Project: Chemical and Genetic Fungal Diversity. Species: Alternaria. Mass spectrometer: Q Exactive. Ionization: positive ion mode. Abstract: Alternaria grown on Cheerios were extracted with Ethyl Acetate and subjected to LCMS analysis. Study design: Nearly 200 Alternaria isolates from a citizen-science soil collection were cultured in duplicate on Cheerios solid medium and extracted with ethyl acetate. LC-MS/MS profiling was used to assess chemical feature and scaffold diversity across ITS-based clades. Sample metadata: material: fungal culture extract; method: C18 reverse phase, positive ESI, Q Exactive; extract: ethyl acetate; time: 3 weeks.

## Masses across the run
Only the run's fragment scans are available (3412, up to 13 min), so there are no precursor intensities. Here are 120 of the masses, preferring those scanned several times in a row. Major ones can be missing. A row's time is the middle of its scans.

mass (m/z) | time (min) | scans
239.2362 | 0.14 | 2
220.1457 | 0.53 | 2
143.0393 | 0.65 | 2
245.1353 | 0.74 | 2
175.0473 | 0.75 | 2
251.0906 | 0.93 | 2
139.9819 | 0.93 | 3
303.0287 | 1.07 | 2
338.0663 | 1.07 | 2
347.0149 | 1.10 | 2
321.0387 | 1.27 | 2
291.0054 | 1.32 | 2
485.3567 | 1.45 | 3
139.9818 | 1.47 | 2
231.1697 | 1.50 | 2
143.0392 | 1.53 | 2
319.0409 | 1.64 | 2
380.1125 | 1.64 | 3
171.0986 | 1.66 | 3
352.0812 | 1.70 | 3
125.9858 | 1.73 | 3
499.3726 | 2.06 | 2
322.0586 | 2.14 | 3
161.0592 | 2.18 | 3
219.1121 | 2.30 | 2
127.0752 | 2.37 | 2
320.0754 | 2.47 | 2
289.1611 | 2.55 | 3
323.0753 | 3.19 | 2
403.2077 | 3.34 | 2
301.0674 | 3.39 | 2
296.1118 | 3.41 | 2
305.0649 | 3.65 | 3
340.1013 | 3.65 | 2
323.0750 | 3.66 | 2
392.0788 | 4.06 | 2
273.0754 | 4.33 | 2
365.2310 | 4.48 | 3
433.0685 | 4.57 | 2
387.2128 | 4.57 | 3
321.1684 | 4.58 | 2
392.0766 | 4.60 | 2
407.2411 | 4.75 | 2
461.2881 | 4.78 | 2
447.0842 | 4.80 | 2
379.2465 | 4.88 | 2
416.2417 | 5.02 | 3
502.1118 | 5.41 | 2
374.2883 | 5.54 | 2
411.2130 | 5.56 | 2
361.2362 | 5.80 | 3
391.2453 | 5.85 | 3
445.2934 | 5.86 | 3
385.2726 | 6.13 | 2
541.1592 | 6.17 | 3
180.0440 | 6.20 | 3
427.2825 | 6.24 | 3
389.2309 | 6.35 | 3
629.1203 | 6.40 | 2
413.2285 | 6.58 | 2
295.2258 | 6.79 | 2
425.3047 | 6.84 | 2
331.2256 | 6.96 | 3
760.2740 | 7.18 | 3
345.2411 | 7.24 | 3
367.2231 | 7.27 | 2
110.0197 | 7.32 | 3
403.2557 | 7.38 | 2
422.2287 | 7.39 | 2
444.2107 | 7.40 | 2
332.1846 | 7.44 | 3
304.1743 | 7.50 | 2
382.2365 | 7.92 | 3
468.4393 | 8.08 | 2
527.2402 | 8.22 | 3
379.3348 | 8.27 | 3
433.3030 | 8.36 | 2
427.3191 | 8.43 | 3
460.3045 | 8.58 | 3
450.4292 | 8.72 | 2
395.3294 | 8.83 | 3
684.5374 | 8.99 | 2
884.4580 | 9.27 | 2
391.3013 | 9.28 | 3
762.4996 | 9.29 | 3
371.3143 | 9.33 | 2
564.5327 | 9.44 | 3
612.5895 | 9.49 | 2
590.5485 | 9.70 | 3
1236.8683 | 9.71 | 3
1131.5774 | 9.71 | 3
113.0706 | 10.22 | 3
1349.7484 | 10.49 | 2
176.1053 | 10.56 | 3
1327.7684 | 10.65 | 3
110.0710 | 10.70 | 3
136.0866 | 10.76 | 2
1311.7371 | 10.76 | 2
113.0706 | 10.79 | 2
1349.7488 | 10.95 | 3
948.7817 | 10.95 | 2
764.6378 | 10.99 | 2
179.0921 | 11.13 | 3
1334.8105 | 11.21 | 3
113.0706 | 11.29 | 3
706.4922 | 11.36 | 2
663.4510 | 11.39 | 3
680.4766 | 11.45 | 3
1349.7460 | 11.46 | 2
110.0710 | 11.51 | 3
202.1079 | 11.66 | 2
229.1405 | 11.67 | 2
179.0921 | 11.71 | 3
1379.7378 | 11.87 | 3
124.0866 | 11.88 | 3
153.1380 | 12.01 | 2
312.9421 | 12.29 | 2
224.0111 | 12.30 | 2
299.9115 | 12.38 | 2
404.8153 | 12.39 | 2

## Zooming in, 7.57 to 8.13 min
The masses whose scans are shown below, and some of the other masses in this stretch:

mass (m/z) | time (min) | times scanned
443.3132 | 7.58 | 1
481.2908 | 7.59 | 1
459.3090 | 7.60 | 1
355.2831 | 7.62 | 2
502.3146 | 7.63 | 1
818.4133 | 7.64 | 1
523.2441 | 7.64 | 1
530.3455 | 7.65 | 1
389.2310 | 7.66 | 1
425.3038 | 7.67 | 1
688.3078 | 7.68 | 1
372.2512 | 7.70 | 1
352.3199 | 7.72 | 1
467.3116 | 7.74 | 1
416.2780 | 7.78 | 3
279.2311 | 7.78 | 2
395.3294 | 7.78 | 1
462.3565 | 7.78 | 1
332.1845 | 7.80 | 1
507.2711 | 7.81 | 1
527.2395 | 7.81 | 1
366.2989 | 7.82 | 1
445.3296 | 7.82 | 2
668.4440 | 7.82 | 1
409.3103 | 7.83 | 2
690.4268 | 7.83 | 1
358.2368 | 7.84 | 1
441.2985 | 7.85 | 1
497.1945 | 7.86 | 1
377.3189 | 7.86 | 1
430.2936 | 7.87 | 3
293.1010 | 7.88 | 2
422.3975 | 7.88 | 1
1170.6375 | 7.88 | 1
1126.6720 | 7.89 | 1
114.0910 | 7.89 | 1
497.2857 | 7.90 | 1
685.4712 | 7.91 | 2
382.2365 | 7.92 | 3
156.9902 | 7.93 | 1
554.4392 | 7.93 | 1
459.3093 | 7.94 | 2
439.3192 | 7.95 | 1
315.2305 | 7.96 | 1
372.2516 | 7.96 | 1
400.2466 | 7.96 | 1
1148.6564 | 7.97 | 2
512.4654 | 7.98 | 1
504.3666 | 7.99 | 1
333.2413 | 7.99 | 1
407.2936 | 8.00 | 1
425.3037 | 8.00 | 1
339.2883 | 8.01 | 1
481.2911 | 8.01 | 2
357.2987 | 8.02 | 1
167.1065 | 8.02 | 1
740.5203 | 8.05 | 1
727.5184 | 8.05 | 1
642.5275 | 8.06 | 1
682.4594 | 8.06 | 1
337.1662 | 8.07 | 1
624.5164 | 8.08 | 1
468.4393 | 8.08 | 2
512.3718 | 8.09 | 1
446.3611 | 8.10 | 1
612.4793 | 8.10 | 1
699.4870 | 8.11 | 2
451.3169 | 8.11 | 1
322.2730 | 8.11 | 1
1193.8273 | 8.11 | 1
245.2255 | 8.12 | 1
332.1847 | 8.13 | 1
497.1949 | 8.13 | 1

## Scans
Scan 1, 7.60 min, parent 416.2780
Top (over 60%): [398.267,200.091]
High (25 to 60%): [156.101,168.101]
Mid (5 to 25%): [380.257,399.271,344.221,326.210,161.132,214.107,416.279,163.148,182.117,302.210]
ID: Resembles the [M+H]+ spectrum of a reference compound (CCC(C)c1c(O)c(C(=O)C2C3C(C)CC(C)CC3C=CC2C2(C)OC2C)c(O)n1C, m/z 430.2952); the precursor differs by -CH2. Likely C25H37NO4, observed as [M+H]+. Most simply one CH2 fewer (demethylated form or lower homolog), position undetermined.
Peak assignments: 156.101 C8H14NO2+ | 161.132 C12H17+ | 163.148 C12H19+ | 168.101 C9H14NO2+ | 182.117 C10H16NO2+ | 200.091 C9H14NO4+ | 214.107 C10H16NO4+ | 302.210 C19H28NO2+ | 326.210 C21H28NO2+ | 344.221 C21H30NO3+ | 380.257 C25H34NO2+ | 398.267 C25H36NO3+ | 416.279 C25H38NO4+ (precursor)

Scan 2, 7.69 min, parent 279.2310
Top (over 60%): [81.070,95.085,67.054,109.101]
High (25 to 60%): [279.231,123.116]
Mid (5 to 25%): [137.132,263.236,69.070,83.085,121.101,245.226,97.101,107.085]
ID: Composition C18H31O2+; not identified further.
Peak assignments: 67.054 C5H7+ | 69.070 C5H9+ | 81.070 C6H9+ | 83.085 C6H11+ | 95.085 C7H11+ | 97.101 C7H13+ | 107.085 C8H11+ | 109.101 C8H13+ | 121.101 C9H13+ | 123.116 C9H15+ | 137.132 C10H17+ | 279.231 C18H31O2+ (precursor)

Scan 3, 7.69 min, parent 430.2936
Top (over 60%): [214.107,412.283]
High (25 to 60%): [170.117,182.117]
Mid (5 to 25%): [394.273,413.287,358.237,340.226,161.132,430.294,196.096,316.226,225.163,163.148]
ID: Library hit: CCC(C)c1c(O)c(C(=O)C2C3C(C)CC(C)CC3C=CC2C2(C)OC2C)c(O)n1C; C26H39NO4; [M+H]+. Isomers are not excluded.
Peak assignments: 161.132 C12H17+ | 163.148 C12H19+ | 170.117 C9H16NO2+ (*c1c(O)c(C(C)CC)n(C)c1O) | 182.117 C10H16NO2+ | 196.096 C10H14NO3+ (*C(=O)c1c(O)c(C(C)CC)n(C)c1O) | 214.107 C10H16NO4+ | 225.163 C17H21+ | 316.226 C20H30NO2+ | 340.226 C22H30NO2+ | 358.237 C22H32NO3+ (*C1C=CC2CC(C)CC(C)C2C1C(=O)c1c(O)c(C(C)CC)n(C)c1O) | 394.273 C26H36NO2+ | 412.283 C26H38NO3+ | 430.294 C26H40NO4+ (precursor)

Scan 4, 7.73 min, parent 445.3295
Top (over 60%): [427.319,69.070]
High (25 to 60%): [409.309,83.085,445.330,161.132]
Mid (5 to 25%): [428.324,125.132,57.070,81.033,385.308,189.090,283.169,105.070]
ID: Composition C28H45O4+; not identified further.
Peak assignments: 57.070 C4H9+ | 69.070 C5H9+ | 81.033 C5H5O+ | 83.085 C6H11+ | 105.070 C8H9+ | 125.132 C9H17+ | 161.132 C12H17+ | 189.090 C12H13O2+ | 385.308 C26H41O2+ | 409.309 C28H41O2+ | 427.319 C28H43O3+ | 445.330 C28H45O4+ (precursor)

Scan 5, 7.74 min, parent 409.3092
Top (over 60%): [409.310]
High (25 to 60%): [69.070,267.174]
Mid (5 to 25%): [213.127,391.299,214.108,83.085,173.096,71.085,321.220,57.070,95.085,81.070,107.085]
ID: Best ion formula, uncertain: C28H41O2+.
Peak assignments: 57.070 C4H9+ | 69.070 C5H9+ | 71.085 C5H11+ | 81.070 C6H9+ | 83.085 C6H11+ | 95.085 C7H11+ | 107.085 C8H11+ | 173.096 C12H13O+ | 213.127 C15H17O+ | 267.174 C19H23O+ | 321.220 C23H29O+ | 391.299 C28H39O+ | 409.310 C28H41O2+ (precursor)

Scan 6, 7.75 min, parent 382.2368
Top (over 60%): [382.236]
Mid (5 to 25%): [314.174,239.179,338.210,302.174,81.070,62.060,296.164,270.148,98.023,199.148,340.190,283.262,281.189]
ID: Composition C24H32NO3+; not identified further.
Peak assignments: 62.060 C2H8NO+ | 81.070 C6H9+ | 98.023 C4H4NO2+ | 199.148 C15H19+ | 239.179 C18H23+ | 270.148 C17H20NO2+ | 281.189 C20H25O+ | 296.164 C19H22NO2+ | 302.174 C18H24NO3+ | 314.174 C19H24NO3+ | 338.210 C22H28NO2+ | 340.190 C21H26NO3+ | 382.236 C24H32NO3+ (precursor)

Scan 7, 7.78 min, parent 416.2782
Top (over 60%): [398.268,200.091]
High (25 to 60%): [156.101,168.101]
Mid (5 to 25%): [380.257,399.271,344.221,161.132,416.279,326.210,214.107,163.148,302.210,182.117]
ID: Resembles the [M+H]+ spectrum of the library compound (CCC(C)c1c(O)c(C(=O)C2C3C(C)CC(C)CC3C=CC2C2(C)OC2C)c(O)n1C, m/z 430.2952); the precursor differs by -CH2. Formula C25H37NO4, [M+H]+. Suggests one CH2 fewer (demethylated form or lower homolog).
Peak assignments: 156.101 C8H14NO2+ | 161.132 C12H17+ | 163.148 C12H19+ | 168.101 C9H14NO2+ | 182.117 C10H16NO2+ | 200.091 C9H14NO4+ | 214.107 C10H16NO4+ | 302.210 C19H28NO2+ | 326.210 C21H28NO2+ | 344.221 C21H30NO3+ | 380.257 C25H34NO2+ | 398.268 C25H36NO3+ | 416.279 C25H38NO4+ (precursor)

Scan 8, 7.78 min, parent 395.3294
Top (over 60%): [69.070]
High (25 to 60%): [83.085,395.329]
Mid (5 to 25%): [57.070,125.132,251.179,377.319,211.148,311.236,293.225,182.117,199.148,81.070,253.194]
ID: Composition C28H43O+; not identified further.
Peak assignments: 57.070 C4H9+ | 69.070 C5H9+ | 81.070 C6H9+ | 83.085 C6H11+ | 125.132 C9H17+ | 199.148 C15H19+ | 211.148 C16H19+ | 251.179 C19H23+ | 253.194 C19H25+ | 293.225 C22H29+ | 311.236 C22H31O+ | 377.319 C28H41+ | 395.329 C28H43O+ (precursor)

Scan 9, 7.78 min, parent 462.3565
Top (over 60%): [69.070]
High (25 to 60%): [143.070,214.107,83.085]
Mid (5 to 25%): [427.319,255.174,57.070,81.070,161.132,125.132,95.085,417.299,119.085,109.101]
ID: Composition C28H48NO4+; not identified further.
Peak assignments: 57.070 C4H9+ | 69.070 C5H9+ | 81.070 C6H9+ | 83.085 C6H11+ | 95.085 C7H11+ | 109.101 C8H13+ | 119.085 C9H11+ | 125.132 C9H17+ | 143.070 C7H11O3+ | 161.132 C12H17+ | 214.107 C10H16NO4+ | 417.299 C26H41O4+ | 427.319 C28H43O3+

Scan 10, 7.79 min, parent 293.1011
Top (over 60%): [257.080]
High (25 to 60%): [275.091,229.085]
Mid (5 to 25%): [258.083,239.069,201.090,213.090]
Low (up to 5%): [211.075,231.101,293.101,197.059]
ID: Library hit: Altenuene; C15H16O6; [M+H]+; COc1cc(O)c2c(c1)C1=CC(O)C(O)CC1(C)OC2=O.
Peak assignments: 197.059 C13H9O2+ | 201.090 C13H13O2+ | 211.075 C14H11O2+ | 213.090 C14H13O2+ | 229.085 C14H13O3+ | 231.101 C14H15O3+ | 239.069 C15H11O3+ | 257.080 C15H13O4+ | 275.091 C15H15O5+ | 293.101 C15H17O6+ (precursor)

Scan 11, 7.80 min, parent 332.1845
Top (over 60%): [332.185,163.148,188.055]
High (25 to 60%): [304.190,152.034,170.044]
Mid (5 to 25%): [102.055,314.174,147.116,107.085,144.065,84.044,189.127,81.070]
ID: Composition C19H26NO4+; not identified further.
Peak assignments: 81.070 C6H9+ | 84.044 C4H6NO+ | 102.055 C4H8NO2+ | 107.085 C8H11+ | 144.065 C6H10NO3+ | 147.116 C11H15+ | 152.034 C7H6NO3+ | 163.148 C12H19+ | 170.044 C7H8NO4+ | 189.127 C13H17O+ | 304.190 C18H26NO3+ | 314.174 C19H24NO3+ | 332.185 C19H26NO4+ (precursor)

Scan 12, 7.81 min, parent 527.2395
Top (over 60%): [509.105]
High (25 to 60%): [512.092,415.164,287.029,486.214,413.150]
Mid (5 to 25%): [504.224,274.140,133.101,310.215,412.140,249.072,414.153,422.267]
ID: By mass alone: 133.101 C10H13+.

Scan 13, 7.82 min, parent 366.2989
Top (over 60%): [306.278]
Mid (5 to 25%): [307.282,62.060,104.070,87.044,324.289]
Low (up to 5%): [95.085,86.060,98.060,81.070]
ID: Ion C22H40NO3+, likely [M+H]+ of C22H39NO3; structure open. Likely class: Fatty Acyls.
Candidates for C22H39NO3 [M+H]+, with the chance of each: 0.22 CCCCCC=CCC=CCCCCCCCC(=O)NCCOC(C)=O (in silico) | 0.78 none of these
Peak assignments: 62.060 C2H8NO+ | 87.044 C4H7O2+ | 104.070 C4H10NO2+ | 306.278 C20H36NO+ | 324.289 C20H38NO2+

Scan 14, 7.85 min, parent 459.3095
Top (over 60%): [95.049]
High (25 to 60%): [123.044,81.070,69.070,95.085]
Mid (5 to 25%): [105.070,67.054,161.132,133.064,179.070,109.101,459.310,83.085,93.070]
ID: Best ion formula, uncertain: C28H43O5+.
Peak assignments: 67.054 C5H7+ | 69.070 C5H9+ | 81.070 C6H9+ | 83.085 C6H11+ | 93.070 C7H9+ | 95.049 C6H7O+ | 95.085 C7H11+ | 105.070 C8H9+ | 109.101 C8H13+ | 123.044 C7H7O2+ | 133.064 C9H9O+ | 161.132 C12H17+ | 179.070 C10H11O3+ | 459.310 C28H43O5+ (precursor)

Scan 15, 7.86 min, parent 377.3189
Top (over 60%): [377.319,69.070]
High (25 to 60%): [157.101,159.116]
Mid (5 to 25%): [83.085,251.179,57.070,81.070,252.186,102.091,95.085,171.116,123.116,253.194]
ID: Composition C28H41+; not identified further.
Peak assignments: 57.070 C4H9+ | 69.070 C5H9+ | 81.070 C6H9+ | 83.085 C6H11+ | 95.085 C7H11+ | 123.116 C9H15+ | 157.101 C12H13+ | 159.116 C12H15+ | 171.116 C13H15+ | 251.179 C19H23+ | 252.186 C19H24+• | 253.194 C19H25+ | 377.319 C28H41+ (precursor)

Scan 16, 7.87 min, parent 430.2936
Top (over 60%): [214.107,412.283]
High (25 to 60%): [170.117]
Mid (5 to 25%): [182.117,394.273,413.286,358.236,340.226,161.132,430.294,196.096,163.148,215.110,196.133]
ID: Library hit: CCC(C)c1c(O)c(C(=O)C2C3C(C)CC(C)CC3C=CC2C2(C)OC2C)c(O)n1C; C26H39NO4; [M+H]+.
Peak assignments: 161.132 C12H17+ | 163.148 C12H19+ | 170.117 C9H16NO2+ (*c1c(O)c(C(C)CC)n(C)c1O) | 182.117 C10H16NO2+ | 196.096 C10H14NO3+ (*C(=O)c1c(O)c(C(C)CC)n(C)c1O) | 196.133 C11H18NO2+ | 214.107 C10H16NO4+ | 340.226 C22H30NO2+ | 358.236 C22H32NO3+ (*C1C=CC2CC(C)CC(C)C2C1C(=O)c1c(O)c(C(C)CC)n(C)c1O) | 394.273 C26H36NO2+ | 412.283 C26H38NO3+ | 430.294 C26H40NO4+ (precursor)

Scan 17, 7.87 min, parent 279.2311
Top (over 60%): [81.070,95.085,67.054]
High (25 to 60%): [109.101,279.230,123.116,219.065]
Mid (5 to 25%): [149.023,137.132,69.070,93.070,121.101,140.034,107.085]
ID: Composition C18H31O2+; not identified further.
Peak assignments: 67.054 C5H7+ | 69.070 C5H9+ | 81.070 C6H9+ | 93.070 C7H9+ | 95.085 C7H11+ | 107.085 C8H11+ | 109.101 C8H13+ | 121.101 C9H13+ | 123.116 C9H15+ | 137.132 C10H17+ | 279.230 C18H31O2+ (precursor)

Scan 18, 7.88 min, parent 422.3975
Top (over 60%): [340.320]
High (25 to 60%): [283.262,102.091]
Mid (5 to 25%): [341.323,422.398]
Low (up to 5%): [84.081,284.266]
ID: Composition C27H52NO2+; not identified further.
Peak assignments: 84.081 C5H10N+ | 102.091 C5H12NO+ | 283.262 C18H35O2+ | 340.320 C21H42NO2+ | 422.398 C27H52NO2+ (precursor)

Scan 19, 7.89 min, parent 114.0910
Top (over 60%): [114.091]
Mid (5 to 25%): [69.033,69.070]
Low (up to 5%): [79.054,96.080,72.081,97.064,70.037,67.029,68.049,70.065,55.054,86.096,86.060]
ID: Composition C6H12NO+; not identified further.
Peak assignments: 55.054 C4H7+ | 68.049 C4H6N+ | 69.033 C4H5O+ | 69.070 C5H9+ | 70.065 C4H8N+ | 72.081 C4H10N+ | 79.054 C6H7+ | 86.060 C4H8NO+ | 86.096 C5H12N+ | 96.080 C6H10N+ | 97.064 C6H9O+ | 114.091 C6H12NO+ (precursor)

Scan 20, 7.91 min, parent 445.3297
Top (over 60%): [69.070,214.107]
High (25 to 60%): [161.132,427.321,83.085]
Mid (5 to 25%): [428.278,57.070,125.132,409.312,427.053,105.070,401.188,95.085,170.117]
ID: Composition C28H45O4+; not identified further.
Candidates for C28H44O4 [M+H]+, with the chance of each: 0.11 3beta,5alpha,9alpha-trihydroxyergosta-7,22-dien-6-one, CC(C)C(C)C=CC(C)C1CCC2C3=CC(=O)C4(O)CC(O)CCC4(C)C3(O)CCC21C | 0.03 CC(C)C(C)C=CC(C)C1CCC2C1(C)CCC1C23OOC2(C=C3O)CC(O)CCC12C | 0.86 none of these
Peak assignments: 57.070 C4H9+ | 69.070 C5H9+ | 83.085 C6H11+ | 95.085 C7H11+ | 105.070 C8H9+ | 125.132 C9H17+ | 161.132 C12H17+

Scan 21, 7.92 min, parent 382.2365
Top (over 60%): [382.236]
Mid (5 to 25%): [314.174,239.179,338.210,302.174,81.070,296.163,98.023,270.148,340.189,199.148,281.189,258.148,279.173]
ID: Composition C24H32NO3+; not identified further.
Peak assignments: 81.070 C6H9+ | 98.023 C4H4NO2+ | 199.148 C15H19+ | 239.179 C18H23+ | 258.148 C16H20NO2+ | 270.148 C17H20NO2+ | 279.173 C20H23O+ | 281.189 C20H25O+ | 296.163 C19H22NO2+ | 302.174 C18H24NO3+ | 314.174 C19H24NO3+ | 338.210 C22H28NO2+ | 340.189 C21H26NO3+ | 382.236 C24H32NO3+ (precursor)

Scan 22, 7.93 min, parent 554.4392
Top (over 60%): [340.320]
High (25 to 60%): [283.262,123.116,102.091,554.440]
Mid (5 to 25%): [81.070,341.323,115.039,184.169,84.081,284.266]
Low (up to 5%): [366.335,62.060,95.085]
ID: Composition C32H60NO6+; not identified further. Likely class: Fatty Acyls.
Peak assignments: 62.060 C2H8NO+ | 81.070 C6H9+ | 84.081 C5H10N+ | 102.091 C5H12NO+ | 115.039 C5H7O3+ | 123.116 C9H15+ | 184.169 C11H22NO+ | 283.262 C18H35O2+ | 340.320 C21H42NO2+ | 366.335 C23H44NO2+ | 554.440 C32H60NO6+ (precursor)

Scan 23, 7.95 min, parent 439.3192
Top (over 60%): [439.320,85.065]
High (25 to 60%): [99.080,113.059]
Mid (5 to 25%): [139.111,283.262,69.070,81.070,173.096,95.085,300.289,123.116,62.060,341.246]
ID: Composition C29H43O3+; not identified further.
Peak assignments: 69.070 C5H9+ | 81.070 C6H9+ | 85.065 C5H9O+ | 95.085 C7H11+ | 99.080 C6H11O+ | 113.059 C6H9O2+ | 123.116 C9H15+ | 139.111 C9H15O+ | 173.096 C12H13O+ | 283.262 C18H35O2+ | 341.246 C23H33O2+ | 439.320 C29H43O3+ (precursor)

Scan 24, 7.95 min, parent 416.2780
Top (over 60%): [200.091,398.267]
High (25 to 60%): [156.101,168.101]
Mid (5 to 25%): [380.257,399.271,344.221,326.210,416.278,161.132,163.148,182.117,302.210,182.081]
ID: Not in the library, but it fragments like a known compound (CCC(C)c1c(O)c(C(=O)C2C3C(C)CC(C)CC3C=CC2C2(C)OC2C)c(O)n1C) offset by -14.0157 = -CH2. Ion C25H38NO4+, neutral C25H37NO4. Most simply one CH2 fewer (demethylated form or lower homolog), position undetermined.
Peak assignments: 156.101 C8H14NO2+ | 161.132 C12H17+ | 163.148 C12H19+ | 168.101 C9H14NO2+ | 182.081 C9H12NO3+ | 182.117 C10H16NO2+ | 200.091 C9H14NO4+ | 302.210 C19H28NO2+ | 326.210 C21H28NO2+ | 344.221 C21H30NO3+ | 380.257 C25H34NO2+ | 398.267 C25H36NO3+ | 416.278 C25H38NO4+ (precursor)

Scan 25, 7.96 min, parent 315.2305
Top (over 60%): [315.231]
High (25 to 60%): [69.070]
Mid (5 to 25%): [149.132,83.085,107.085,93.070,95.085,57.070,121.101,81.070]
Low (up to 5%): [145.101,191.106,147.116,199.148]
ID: Composition C21H31O2+; not identified further.
Peak assignments: 57.070 C4H9+ | 69.070 C5H9+ | 81.070 C6H9+ | 83.085 C6H11+ | 93.070 C7H9+ | 95.085 C7H11+ | 107.085 C8H11+ | 121.101 C9H13+ | 145.101 C11H13+ | 147.116 C11H15+ | 149.132 C11H17+ | 191.106 C12H15O2+ | 199.148 C15H19+ | 315.231 C21H31O2+ (precursor)

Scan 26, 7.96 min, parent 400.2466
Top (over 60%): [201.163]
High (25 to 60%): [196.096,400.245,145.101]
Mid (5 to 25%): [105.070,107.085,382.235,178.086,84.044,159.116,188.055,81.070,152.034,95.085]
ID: C24H33NO4, [M+H]+: Altersetin or an isomer (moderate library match). CC=CC=CC1C=CC2CC(C)CCC2C1(C)C(O)=C1C(=O)C(C(C)O)N=C1O The spectrum does not separate it from CC=CC=CC1C=CC2CC(C)CCC2C1(C)C(=O)c1c(O)[nH]c(C(C)O)c1O.
Peak assignments: 81.070 C6H9+ | 84.044 C4H6NO+ | 95.085 C7H11+ | 105.070 C8H9+ | 107.085 C8H11+ | 145.101 C11H13+ | 152.034 C7H6NO3+ | 159.116 C12H15+ | 178.086 C10H12NO2+ | 196.096 C10H14NO3+ | 201.163 C15H21+ | 400.245 C24H34NO4+ (precursor)

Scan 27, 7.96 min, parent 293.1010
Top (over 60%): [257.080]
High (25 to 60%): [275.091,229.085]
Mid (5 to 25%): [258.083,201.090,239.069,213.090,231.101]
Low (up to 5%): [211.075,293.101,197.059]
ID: Neutral formula C15H16O6 ([M+H]+); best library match Altenuene, SMILES COc1cc(O)c2c(c1)C1=CC(O)C(O)CC1(C)OC2=O. Regioisomers cannot be ruled out by MS2.
Peak assignments: 197.059 C13H9O2+ | 201.090 C13H13O2+ | 211.075 C14H11O2+ | 213.090 C14H13O2+ | 229.085 C14H13O3+ | 231.101 C14H15O3+ | 239.069 C15H11O3+ | 257.080 C15H13O4+ | 275.091 C15H15O5+ | 293.101 C15H17O6+ (precursor)

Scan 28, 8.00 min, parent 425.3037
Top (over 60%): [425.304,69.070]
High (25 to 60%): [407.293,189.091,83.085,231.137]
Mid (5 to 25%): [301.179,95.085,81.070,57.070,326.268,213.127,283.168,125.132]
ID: Composition C28H41O3+; not identified further.
Peak assignments: 57.070 C4H9+ | 69.070 C5H9+ | 81.070 C6H9+ | 83.085 C6H11+ | 95.085 C7H11+ | 125.132 C9H17+ | 189.091 C12H13O2+ | 213.127 C15H17O+ | 231.137 C15H19O2+ | 283.168 C19H23O2+ | 301.179 C19H25O3+ | 407.293 C28H39O2+ | 425.304 C28H41O3+ (precursor)

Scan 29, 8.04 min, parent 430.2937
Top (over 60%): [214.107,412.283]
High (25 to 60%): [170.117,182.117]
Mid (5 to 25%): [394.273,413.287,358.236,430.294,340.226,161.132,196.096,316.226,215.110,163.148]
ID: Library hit: CCC(C)c1c(O)c(C(=O)C2C3C(C)CC(C)CC3C=CC2C2(C)OC2C)c(O)n1C; C26H39NO4; [M+H]+. Stereochemistry is not determined.
Peak assignments: 161.132 C12H17+ | 163.148 C12H19+ | 170.117 C9H16NO2+ (*c1c(O)c(C(C)CC)n(C)c1O) | 182.117 C10H16NO2+ | 196.096 C10H14NO3+ (*C(=O)c1c(O)c(C(C)CC)n(C)c1O) | 214.107 C10H16NO4+ | 316.226 C20H30NO2+ | 340.226 C22H30NO2+ | 358.236 C22H32NO3+ (*C1C=CC2CC(C)CC(C)C2C1C(=O)c1c(O)c(C(C)CC)n(C)c1O) | 394.273 C26H36NO2+ | 412.283 C26H38NO3+ | 430.294 C26H40NO4+ (precursor)

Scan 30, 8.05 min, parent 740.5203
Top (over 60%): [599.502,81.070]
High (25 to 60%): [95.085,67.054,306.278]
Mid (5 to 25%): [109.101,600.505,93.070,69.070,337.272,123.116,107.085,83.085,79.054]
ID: phosphatidylethanolamine; PE 36:4; C41H74NO8P; [M+H]+. Sum composition; the individual chains are not resolved.
Peak assignments: 67.054 C5H7+ | 69.070 C5H9+ | 79.054 C6H7+ | 81.070 C6H9+ | 83.085 C6H11+ | 93.070 C7H9+ | 95.085 C7H11+ | 107.085 C8H11+ | 109.101 C8H13+ | 123.116 C9H15+ | 306.278 C20H36NO+ | 337.272 C21H37O3+ | 599.502 C39H67O4+

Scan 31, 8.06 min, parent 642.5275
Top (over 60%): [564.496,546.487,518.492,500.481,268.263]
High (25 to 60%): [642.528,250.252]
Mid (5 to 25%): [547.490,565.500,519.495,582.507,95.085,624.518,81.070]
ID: Best ion formula, uncertain: C37H72NO7+.
Peak assignments: 81.070 C6H9+ | 95.085 C7H11+ | 250.252 C17H32N+ | 268.263 C17H34NO+ | 500.481 C34H62NO+ | 518.492 C34H64NO2+ | 546.487 C35H64NO3+ | 564.496 C35H66NO4+ | 582.507 C35H68NO5+ | 624.518 C37H70NO6+ | 642.528 C37H72NO7+ (precursor)

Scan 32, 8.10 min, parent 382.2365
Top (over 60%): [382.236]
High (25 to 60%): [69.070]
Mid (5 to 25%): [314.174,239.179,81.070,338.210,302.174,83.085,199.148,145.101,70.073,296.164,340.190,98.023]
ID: Composition C24H32NO3+; not identified further.
Peak assignments: 69.070 C5H9+ | 81.070 C6H9+ | 83.085 C6H11+ | 98.023 C4H4NO2+ | 145.101 C11H13+ | 199.148 C15H19+ | 239.179 C18H23+ | 296.164 C19H22NO2+ | 302.174 C18H24NO3+ | 314.174 C19H24NO3+ | 338.210 C22H28NO2+ | 340.190 C21H26NO3+ | 382.236 C24H32NO3+ (precursor)

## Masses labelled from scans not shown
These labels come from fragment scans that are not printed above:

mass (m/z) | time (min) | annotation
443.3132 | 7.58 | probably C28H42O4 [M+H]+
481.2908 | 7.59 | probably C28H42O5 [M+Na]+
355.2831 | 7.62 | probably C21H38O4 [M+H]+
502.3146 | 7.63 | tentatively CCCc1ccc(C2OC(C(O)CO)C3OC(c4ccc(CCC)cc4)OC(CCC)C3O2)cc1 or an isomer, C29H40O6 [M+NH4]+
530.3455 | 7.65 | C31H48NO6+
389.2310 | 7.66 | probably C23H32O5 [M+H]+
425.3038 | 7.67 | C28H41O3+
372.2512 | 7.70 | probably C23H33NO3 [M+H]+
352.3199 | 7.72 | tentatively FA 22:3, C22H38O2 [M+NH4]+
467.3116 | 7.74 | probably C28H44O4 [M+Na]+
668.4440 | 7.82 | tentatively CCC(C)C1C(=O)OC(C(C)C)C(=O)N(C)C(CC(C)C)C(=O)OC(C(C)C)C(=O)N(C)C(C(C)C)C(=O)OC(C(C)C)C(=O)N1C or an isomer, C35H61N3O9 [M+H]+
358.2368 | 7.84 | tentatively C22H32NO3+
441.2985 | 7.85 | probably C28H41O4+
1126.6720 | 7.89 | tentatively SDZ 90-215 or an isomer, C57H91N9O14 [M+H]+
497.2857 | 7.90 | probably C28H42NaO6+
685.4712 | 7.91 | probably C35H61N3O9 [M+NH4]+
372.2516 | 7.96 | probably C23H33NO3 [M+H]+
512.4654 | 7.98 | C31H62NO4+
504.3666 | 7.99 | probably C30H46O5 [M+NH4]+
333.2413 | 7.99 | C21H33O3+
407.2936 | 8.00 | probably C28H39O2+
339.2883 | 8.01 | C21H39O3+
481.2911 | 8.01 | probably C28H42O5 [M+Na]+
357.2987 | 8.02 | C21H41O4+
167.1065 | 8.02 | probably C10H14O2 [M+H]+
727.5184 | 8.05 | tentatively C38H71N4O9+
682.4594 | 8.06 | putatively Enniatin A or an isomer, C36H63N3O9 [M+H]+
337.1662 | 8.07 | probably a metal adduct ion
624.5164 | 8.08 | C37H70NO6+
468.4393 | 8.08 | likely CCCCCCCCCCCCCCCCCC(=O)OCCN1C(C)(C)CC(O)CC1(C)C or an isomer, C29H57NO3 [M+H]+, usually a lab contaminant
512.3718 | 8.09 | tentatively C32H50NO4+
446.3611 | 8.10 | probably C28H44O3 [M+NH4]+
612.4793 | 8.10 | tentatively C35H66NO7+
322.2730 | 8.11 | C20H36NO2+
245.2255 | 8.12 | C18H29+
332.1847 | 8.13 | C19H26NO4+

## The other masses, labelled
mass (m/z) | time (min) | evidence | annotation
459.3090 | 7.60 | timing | probably [M+H]+ of the molecule that gives 481.2908 (C28H42O5)
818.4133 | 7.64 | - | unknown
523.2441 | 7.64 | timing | probably [M+K]+ of the molecule that gives 502.3146 (C29H40O6)
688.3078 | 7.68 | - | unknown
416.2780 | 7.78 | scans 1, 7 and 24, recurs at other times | probably C25H37NO4 [M+H]+ (perhaps background, or a peak's tail)
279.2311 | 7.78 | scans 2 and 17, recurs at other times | C18H31O2+ (perhaps background, or a peak's tail)
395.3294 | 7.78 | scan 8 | C28H43O+
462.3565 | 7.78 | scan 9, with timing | probably [M+NH4]+ of the molecule that gives 467.3116 (C28H44O4)
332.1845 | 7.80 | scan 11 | C19H26NO4+
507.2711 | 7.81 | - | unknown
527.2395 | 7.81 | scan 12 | unknown
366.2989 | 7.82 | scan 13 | probably C22H39NO3 [M+H]+
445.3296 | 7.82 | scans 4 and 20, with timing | probably [M+H]+ of the molecule that gives 467.3116 (C28H44O4)
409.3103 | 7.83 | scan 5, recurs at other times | tentatively C28H41O2+ (perhaps background, or a peak's tail)
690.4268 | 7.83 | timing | probably [M+Na]+ of the molecule that gives 668.4440 (C35H61N3O9)
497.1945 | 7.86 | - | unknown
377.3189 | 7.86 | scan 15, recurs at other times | C28H41+ (perhaps background, or a peak's tail)
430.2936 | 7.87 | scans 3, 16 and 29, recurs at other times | putatively CCC(C)c1c(O)c(C(=O)C2C3C(C)CC(C)CC3C=CC2C2(C)OC2C)c(O)n1C, C26H39NO4 [M+H]+ (perhaps background, or a peak's tail)
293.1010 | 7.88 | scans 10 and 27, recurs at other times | putatively Altenuene, C15H16O6 [M+H]+ (perhaps background, or a peak's tail)
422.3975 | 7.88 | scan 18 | C27H52NO2+
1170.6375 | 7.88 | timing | probably [M+2Na-H]+ of the molecule that gives 1126.6720 (tentatively SDZ 90-215 or an isomer)
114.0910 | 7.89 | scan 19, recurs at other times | C6H12NO+ (perhaps background, or a peak's tail)
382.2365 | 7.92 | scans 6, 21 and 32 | C24H32NO3+
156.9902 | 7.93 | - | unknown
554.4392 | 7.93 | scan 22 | C32H60NO6+
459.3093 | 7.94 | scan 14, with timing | probably [M+H]+ of the molecule that gives 481.2911 (C28H42O5)
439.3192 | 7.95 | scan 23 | C29H43O3+
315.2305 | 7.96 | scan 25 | C21H31O2+
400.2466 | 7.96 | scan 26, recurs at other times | tentatively Altersetin or an isomer, C24H33NO4 [M+H]+ (perhaps background, or a peak's tail)
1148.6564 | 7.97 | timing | probably [M+Na]+ of the molecule that gives 1126.6720 (tentatively SDZ 90-215 or an isomer)
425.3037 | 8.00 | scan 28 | C28H41O3+
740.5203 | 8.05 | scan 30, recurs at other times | PE 36:4, C41H74NO8P [M+H]+ (perhaps background, or a peak's tail)
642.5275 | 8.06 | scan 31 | tentatively C37H72NO7+
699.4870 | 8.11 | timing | probably [M+NH4]+ of the molecule that gives 682.4594 (putatively Enniatin A or an isomer)
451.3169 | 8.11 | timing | probably [M+Na]+ of the molecule that gives 446.3611 (C28H44O3)
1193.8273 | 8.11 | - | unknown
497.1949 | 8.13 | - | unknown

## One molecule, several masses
- At 7.59 min, 2 masses probably come from one molecule, C28H42O5: 481.2908 [M+Na]+ and 459.3090 [M+H]+.
- At 7.63 min, 2 masses probably come from one molecule, tentatively CCCc1ccc(C2OC(C(O)CO)C3OC(c4ccc(CCC)cc4)OC(CCC)C3O2)cc1 or an isomer (C29H40O6): 502.3146 [M+NH4]+ and 523.2441 [M+K]+.
- At 7.74 min, 3 masses probably come from one molecule, C28H44O4: 467.3116 [M+Na]+, 445.3296 [M+H]+ and 462.3565 [M+NH4]+.
- At 7.82 min, 2 masses probably come from one molecule, tentatively CCC(C)C1C(=O)OC(C(C)C)C(=O)N(C)C(CC(C)C)C(=O)OC(C(C)C)C(=O)N(C)C(C(C)C)C(=O)OC(C(C)C)C(=O)N1C or an isomer (C35H61N3O9): 668.4440 [M+H]+ and 690.4268 [M+Na]+.
- At 7.89 min, 3 masses probably come from one molecule, tentatively SDZ 90-215 or an isomer (C57H91N9O14): 1126.6720 [M+H]+, 1148.6564 [M+Na]+ and 1170.6375 [M+2Na-H]+.
- At 8.01 min, 2 masses probably come from one molecule, C28H42O5: 481.2911 [M+Na]+ and 459.3093 [M+H]+.
- At 8.06 min, 2 masses probably come from one molecule, putatively Enniatin A or an isomer (C36H63N3O9): 682.4594 [M+H]+ and 699.4870 [M+NH4]+.
- At 8.10 min, 2 masses probably come from one molecule, C28H44O3: 446.3611 [M+NH4]+ and 451.3169 [M+Na]+.